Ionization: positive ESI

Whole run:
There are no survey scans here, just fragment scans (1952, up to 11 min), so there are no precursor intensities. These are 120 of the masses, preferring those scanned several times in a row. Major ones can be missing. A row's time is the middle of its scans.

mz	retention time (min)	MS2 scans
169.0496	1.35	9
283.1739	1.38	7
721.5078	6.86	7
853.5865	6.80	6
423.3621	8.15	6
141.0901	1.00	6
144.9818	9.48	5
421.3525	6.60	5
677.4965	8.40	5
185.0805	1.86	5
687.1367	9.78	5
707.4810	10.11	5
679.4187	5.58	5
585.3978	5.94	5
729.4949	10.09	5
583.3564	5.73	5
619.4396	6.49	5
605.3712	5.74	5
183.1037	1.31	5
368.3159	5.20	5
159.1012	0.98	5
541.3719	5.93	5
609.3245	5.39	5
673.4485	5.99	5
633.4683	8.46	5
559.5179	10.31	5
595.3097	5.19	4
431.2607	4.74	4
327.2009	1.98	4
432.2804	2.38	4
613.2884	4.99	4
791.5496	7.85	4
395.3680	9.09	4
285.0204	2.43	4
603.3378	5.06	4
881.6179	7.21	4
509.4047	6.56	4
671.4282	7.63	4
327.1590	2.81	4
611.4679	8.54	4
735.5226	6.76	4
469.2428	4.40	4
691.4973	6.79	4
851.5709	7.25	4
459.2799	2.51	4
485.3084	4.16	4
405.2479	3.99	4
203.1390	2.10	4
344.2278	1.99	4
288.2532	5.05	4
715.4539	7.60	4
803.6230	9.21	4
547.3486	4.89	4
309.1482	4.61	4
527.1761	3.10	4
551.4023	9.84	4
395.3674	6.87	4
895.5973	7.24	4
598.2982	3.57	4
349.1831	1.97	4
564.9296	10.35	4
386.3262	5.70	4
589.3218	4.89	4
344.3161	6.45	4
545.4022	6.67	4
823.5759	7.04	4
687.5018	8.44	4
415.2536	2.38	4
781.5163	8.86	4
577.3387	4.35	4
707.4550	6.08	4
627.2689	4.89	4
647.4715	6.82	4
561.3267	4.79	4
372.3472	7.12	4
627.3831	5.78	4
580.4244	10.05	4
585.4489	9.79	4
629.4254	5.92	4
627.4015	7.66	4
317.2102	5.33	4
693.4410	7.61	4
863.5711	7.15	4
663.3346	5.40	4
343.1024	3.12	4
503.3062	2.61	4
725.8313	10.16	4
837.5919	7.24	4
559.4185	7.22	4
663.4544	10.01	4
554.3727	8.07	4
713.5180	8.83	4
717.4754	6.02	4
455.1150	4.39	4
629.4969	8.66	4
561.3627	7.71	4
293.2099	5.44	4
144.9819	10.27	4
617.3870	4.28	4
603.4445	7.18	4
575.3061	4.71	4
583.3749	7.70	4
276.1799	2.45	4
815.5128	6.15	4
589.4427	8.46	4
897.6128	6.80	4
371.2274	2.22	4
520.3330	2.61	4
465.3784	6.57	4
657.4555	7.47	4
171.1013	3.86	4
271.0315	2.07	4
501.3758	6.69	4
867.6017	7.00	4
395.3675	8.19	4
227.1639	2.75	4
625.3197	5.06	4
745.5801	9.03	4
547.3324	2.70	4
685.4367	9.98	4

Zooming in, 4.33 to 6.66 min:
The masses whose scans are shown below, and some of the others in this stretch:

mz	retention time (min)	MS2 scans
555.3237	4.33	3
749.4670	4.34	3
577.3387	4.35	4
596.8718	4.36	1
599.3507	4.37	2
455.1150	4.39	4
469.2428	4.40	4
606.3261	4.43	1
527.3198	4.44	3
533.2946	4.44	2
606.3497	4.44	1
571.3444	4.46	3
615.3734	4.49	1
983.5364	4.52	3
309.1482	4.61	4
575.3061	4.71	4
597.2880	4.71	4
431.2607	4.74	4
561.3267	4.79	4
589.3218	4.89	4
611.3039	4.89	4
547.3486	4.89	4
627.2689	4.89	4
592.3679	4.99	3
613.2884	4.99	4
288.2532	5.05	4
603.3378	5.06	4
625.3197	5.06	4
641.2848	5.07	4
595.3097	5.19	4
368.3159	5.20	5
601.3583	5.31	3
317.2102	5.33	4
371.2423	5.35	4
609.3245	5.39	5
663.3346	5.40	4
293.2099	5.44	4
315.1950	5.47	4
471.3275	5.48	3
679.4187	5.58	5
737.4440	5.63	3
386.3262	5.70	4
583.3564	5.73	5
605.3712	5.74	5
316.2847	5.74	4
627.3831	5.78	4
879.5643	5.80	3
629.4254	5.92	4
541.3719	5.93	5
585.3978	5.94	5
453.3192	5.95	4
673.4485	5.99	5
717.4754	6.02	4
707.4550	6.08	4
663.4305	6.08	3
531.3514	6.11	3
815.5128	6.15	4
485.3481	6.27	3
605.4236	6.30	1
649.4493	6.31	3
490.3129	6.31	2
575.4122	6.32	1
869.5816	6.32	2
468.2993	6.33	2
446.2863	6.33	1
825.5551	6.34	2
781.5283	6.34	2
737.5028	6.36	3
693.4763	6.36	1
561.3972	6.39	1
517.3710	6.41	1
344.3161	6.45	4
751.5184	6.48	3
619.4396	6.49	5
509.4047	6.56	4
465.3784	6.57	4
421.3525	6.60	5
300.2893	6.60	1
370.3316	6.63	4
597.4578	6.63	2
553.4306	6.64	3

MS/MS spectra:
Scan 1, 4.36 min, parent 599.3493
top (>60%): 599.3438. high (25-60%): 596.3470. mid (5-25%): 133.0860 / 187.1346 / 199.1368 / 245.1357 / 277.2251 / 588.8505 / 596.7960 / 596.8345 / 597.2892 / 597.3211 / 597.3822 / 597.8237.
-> By mass alone: 133.0860 C6H13O3+. Commonly read as 133.0860 (polyethylene glycol unit), though other structures fit.

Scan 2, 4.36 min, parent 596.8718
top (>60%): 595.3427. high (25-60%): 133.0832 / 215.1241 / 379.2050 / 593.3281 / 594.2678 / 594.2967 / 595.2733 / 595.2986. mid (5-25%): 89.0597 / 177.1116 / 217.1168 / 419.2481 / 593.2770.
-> By mass alone: 89.0597 C4H9O2+. Commonly read as 89.0597 (polyethylene glycol unit), though other structures fit.

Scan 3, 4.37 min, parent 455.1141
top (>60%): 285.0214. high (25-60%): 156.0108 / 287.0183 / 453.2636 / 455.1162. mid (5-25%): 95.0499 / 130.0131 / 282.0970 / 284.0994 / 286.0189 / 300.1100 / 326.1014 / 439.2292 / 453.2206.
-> Ion C19H24ClN4O5S+, likely [M+H]+ of C19H23ClN4O5S; structure open. A better scan would help confirm this. Confidence 0.75.
Ranked candidates for C19H23ClN4O5S [M+H]+:
O=C(O)CCCCCCCC(=O)Nc1ccc(S(=O)(=O)Nc2ccc(Cl)nn2)cc1 (in silico): 13%
something else: 87%
Peak formulas, by exact mass:
455.1162 = C19H24ClN4O5S+ precursor
326.1014 = C18H16NO5+
300.1100 = C13H19ClN3O3+
287.0183 = C9H8ClN4O5+
284.0994 = C9H19ClN3O5+
156.0108 = C6H6NO2S+
130.0131 = C4H4NO4+
95.0499 = C6H7O+

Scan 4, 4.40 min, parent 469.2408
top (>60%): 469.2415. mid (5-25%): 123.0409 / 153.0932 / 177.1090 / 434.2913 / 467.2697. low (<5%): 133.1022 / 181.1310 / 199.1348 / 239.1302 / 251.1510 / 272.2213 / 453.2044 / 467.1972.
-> Ion formula C22H38NaO9+; adduct and structure open. Another ion of the same compound would help confirm this.

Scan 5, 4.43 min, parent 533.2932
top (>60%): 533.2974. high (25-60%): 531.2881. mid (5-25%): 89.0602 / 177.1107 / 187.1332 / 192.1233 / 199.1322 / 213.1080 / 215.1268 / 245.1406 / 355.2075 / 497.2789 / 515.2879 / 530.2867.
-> By mass alone: 89.0602 C4H9O2+. Commonly read as 89.0602 (polyethylene glycol unit), though other structures fit.

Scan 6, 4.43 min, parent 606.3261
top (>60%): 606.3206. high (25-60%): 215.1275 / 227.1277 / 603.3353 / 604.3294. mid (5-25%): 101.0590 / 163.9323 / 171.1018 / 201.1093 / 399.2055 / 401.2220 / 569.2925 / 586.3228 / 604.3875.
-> By mass alone: 171.1018 C9H15O3+.

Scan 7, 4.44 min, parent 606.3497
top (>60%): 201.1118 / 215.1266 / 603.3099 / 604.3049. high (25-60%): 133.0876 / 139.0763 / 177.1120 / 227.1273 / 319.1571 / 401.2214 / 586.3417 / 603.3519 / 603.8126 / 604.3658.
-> Precursor loses HF to 586.3417.

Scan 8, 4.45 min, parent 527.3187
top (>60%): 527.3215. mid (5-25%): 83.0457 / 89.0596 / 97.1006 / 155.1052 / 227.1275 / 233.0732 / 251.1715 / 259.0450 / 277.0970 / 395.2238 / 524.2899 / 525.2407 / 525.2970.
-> By mass alone: 97.1006 C7H13+, 89.0596 C4H9O2+. Commonly read as 89.0596 (polyethylene glycol unit), though other structures fit.

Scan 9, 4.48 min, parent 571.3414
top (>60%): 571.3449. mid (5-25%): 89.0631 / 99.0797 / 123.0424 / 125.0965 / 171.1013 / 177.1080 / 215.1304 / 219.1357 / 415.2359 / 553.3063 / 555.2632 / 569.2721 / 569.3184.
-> By mass alone: 171.1013 C9H15O3+, 125.0965 C8H13O+.

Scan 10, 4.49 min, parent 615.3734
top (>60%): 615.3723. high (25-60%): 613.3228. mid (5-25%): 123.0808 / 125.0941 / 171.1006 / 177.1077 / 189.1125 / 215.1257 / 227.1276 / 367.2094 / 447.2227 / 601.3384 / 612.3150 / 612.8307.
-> By mass alone: 123.0808 C8H11O+.

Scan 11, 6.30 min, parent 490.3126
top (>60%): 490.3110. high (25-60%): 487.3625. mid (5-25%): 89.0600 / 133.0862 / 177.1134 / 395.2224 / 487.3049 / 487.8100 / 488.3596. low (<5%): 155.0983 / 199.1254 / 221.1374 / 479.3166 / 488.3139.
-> By mass alone: 133.0862 C6H13O3+, 89.0600 C4H9O2+. Commonly read as 133.0862 (polyethylene glycol unit), 89.0600 (polyethylene glycol unit), though other structures fit.

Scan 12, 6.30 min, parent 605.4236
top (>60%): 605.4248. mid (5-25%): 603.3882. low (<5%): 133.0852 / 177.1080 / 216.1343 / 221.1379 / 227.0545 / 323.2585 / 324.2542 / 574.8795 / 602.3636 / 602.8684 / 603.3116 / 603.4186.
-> Ion formula probably C30H62NaO10+.

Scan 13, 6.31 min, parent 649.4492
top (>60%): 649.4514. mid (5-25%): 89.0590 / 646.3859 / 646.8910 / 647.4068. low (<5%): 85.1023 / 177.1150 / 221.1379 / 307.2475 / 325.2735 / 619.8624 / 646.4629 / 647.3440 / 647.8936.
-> Ion formula probably C32H66NaO11+. Another ion of the same compound would help confirm this.

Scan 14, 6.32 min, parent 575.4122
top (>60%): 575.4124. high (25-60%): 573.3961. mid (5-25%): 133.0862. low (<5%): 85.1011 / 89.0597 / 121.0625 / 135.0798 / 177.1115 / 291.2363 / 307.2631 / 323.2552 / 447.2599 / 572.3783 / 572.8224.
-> Ion formula probably C29H60NaO9+. Another ion of the same compound would help confirm this.

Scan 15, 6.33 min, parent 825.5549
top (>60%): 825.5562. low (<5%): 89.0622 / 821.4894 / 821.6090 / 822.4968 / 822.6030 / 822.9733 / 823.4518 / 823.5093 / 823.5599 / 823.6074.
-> Ion formula probably C40H82NaO15+. Another ion of the same compound would help confirm this.

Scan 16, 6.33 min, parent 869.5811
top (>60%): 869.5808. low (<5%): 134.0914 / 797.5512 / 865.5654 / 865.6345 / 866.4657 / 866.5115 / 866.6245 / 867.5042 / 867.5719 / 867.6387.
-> Ion formula probably C42H86NaO16+. Another ion of the same compound would help confirm this.

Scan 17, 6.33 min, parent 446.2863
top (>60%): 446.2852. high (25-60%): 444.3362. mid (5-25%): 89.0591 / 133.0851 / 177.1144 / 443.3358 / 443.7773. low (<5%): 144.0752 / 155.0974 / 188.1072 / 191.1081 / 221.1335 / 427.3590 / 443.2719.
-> By mass alone: 89.0591 C4H9O2+. Commonly read as 89.0591 (polyethylene glycol unit), though other structures fit.

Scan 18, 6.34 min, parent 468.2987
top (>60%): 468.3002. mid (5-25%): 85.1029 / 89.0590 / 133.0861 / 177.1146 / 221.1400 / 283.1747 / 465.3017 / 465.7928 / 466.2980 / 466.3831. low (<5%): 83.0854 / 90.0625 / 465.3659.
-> By mass alone: 133.0861 C6H13O3+, 89.0590 C4H9O2+, 83.0854 C6H11+. Commonly read as 133.0861 (polyethylene glycol unit), 89.0590 (polyethylene glycol unit), though other structures fit.

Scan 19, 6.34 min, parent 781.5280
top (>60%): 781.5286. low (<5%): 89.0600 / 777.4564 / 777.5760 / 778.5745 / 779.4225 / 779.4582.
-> Ion formula probably C38H78NaO14+. Another ion of the same compound would help confirm this.

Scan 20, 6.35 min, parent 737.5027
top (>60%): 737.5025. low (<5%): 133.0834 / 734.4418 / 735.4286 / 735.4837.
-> Ion formula probably C36H74NaO13+. A better scan would help confirm this.

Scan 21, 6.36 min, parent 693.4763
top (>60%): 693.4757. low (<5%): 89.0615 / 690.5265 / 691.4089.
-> Ion formula C34H70NaO12+; adduct and structure open. Another ion of the same compound would help confirm this.

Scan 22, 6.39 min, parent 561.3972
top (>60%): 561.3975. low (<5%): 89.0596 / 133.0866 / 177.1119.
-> [M+Na]+ of C28H58O9; a weak lead is Octaethylene glycol monododecyl ether, CCCCCCCCCCCCOCCOCCOCCOCCOCCOCCOCCOCCO or something close to it. Confidence 0.60.
Peak formulas, by exact mass:
561.3975 = C28H58NaO9+ precursor
177.1119 = C8H17O4+
133.0866 = C6H13O3+
89.0596 = C4H9O2+

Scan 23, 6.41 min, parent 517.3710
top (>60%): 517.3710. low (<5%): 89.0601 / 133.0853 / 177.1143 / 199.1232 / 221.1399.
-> Ion formula probably C26H54NaO8+. A better scan would help confirm this.

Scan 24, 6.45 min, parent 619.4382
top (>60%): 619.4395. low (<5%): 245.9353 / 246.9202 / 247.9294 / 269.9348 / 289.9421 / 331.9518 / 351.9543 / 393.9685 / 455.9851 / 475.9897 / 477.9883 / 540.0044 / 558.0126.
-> Ion formula probably C31H64NaO10+. Another ion of the same compound would help confirm this.

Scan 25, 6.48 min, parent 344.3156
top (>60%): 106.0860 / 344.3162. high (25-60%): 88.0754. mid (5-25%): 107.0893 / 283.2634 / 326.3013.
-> [M+H]+ of C20H41NO3; probably N,N-bis(2-hydroxyethyl)hexadecanamide, CCCCCCCCCCCCCCCC(=O)N(CCO)CCO or a near isomer. Confidence 0.78. Likely class: Fatty Acyls.
Peak formulas, by exact mass:
344.3162 = C20H42NO3+ precursor
283.2634 = C18H35O2+
106.0860 = C4H12NO2+
88.0754 = C4H10NO+

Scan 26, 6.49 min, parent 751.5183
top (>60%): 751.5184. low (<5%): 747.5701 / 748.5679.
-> Ion formula C37H76NaO13+; adduct and structure open. Another ion of the same compound would help confirm this.

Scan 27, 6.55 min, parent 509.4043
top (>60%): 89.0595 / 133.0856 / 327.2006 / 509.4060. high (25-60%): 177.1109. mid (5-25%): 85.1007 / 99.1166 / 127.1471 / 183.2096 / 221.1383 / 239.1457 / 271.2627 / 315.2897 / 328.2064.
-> Ion C27H57O8+, likely [M+H]+ of C27H56O8; structure open. Confidence 0.89.
Ranked candidates for C27H56O8 [M+H]+:
CCCCCCCCCCCCCOCCOCCOCCOCCOCCOCCOCCO: 27%
CC(C)CCCCCCCCCCOCCOCCOCCOCCOCCOCCOCCO: 11%
something else: 62%
Peak formulas, by exact mass:
509.4060 = C27H57O8+ precursor
327.2006 = C14H31O8+
315.2897 = C19H39O3+
271.2627 = C17H35O2+
183.2096 = C13H27+
127.1471 = C9H19+
99.1166 = C7H15+
85.1007 = C6H13+

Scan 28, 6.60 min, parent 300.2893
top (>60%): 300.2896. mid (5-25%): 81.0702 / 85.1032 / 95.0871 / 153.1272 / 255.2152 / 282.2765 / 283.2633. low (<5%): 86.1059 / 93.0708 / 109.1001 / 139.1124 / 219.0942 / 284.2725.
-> Ion formula C18H38NO2+; adduct and structure open.

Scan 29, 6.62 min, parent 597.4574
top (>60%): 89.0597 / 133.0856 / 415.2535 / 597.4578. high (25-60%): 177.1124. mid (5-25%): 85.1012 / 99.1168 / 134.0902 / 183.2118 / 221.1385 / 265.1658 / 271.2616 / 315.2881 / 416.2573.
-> Ion C31H65O10+, likely [M+H]+ of C31H64O10; structure open. Confidence 0.83.
Ranked candidates for C31H64O10 [M+H]+:
CCCCCCCCCCCCCOCCOCCOCCOCCOCCOCCOCCOCCOCCO: 35%
CCCCCCCCCCC(C)COCCOCCOCCOCCOCCOCCOCCOCCOCCO: 4%
CC(C)CCCCCCCCCCOCCOCCOCCOCCOCCOCCOCCOCCOCCO: 4%
CCCCCCCC(CCCCC)OCCOCCOCCOCCOCCOCCOCCOCCOCCO: 3%
something else: 54%
Peak formulas, by exact mass:
597.4578 = C31H65O10+ precursor
415.2535 = C18H39O10+
315.2881 = C19H39O3+
271.2616 = C17H35O2+
221.1385 = C10H21O5+
177.1124 = C8H17O4+
133.0856 = C6H13O3+
99.1168 = C7H15+
89.0597 = C4H9O2+
85.1012 = C6H13+

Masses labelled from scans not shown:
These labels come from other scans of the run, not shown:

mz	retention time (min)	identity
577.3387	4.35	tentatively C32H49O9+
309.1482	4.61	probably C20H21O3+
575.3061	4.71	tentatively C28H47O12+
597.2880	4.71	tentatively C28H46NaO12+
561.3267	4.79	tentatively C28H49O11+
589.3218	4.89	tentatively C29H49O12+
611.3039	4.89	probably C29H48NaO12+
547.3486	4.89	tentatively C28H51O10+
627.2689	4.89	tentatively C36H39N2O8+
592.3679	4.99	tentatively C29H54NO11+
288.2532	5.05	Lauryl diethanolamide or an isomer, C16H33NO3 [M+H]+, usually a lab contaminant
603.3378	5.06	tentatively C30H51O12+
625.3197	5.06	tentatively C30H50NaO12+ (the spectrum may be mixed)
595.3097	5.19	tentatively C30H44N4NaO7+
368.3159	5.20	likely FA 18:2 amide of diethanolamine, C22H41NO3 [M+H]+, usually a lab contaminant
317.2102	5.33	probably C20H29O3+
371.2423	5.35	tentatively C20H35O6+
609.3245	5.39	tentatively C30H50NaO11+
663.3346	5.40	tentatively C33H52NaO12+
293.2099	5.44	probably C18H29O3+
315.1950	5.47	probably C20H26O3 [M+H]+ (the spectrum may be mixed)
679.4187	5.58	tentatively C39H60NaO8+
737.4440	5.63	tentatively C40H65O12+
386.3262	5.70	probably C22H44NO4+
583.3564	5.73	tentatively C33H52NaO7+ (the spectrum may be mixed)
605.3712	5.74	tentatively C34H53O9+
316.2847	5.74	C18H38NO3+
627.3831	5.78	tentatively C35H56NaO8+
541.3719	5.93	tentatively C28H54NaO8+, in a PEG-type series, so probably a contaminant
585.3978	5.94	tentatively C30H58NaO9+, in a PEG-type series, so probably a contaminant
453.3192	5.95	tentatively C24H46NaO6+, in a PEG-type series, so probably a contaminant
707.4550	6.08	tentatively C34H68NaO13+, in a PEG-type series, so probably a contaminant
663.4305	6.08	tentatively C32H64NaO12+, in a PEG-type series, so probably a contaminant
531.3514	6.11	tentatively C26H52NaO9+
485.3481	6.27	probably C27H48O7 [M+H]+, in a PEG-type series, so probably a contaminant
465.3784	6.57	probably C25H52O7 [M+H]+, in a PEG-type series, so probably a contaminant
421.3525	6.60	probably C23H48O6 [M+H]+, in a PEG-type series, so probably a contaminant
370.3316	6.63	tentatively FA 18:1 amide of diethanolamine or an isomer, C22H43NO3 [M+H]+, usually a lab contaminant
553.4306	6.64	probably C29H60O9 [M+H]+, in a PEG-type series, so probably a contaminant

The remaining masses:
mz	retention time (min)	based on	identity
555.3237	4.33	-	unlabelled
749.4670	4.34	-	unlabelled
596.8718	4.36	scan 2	unlabelled
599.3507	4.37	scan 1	unlabelled
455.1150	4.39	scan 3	probably C19H23ClN4O5S [M+H]+
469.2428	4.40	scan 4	probably C22H38NaO9+
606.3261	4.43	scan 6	unlabelled
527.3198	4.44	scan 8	unlabelled
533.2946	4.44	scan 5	unlabelled
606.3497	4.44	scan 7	unlabelled
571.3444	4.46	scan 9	unlabelled
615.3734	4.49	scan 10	unlabelled
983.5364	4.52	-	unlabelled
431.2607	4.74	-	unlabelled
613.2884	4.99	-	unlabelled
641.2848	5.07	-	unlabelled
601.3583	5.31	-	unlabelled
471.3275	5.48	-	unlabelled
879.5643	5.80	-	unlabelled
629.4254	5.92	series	probably an ethoxylated polymer, in a series with steps of C2H4O
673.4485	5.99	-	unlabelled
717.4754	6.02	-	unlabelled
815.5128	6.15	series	probably an ethoxylated polymer, in a series with steps of C2H4O
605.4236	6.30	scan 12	tentatively C30H62NaO10+, in a PEG-type series, so probably a contaminant
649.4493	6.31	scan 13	tentatively C32H66NaO11+, in a PEG-type series, so probably a contaminant
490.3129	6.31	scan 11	unlabelled
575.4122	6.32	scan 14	tentatively C29H60NaO9+
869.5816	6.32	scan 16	tentatively C42H86NaO16+, in a PEG-type series, so probably a contaminant
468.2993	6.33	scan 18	unlabelled
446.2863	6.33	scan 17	unlabelled
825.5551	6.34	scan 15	tentatively C40H82NaO15+, in a PEG-type series, so probably a contaminant
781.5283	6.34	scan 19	tentatively C38H78NaO14+, in a PEG-type series, so probably a contaminant
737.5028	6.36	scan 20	tentatively C36H74NaO13+, in a PEG-type series, so probably a contaminant
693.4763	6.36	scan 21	probably C34H70NaO12+, in a PEG-type series, so probably a contaminant
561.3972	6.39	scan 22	tentatively Octaethylene glycol monododecyl ether or an isomer, C28H58O9 [M+Na]+, usually a lab contaminant
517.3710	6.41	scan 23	tentatively C26H54NaO8+, in a PEG-type series, so probably a contaminant
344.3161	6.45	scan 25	likely N,N-bis(2-hydroxyethyl)hexadecanamide or an isomer, C20H41NO3 [M+H]+, usually a lab contaminant
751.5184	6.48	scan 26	probably C37H76NaO13+
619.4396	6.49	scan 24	tentatively C31H64NaO10+
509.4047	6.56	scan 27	probably C27H56O8 [M+H]+, in a PEG-type series, so probably a contaminant
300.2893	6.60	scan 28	probably C18H38NO2+
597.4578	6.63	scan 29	probably C31H64O10 [M+H]+, in a PEG-type series, so probably a contaminant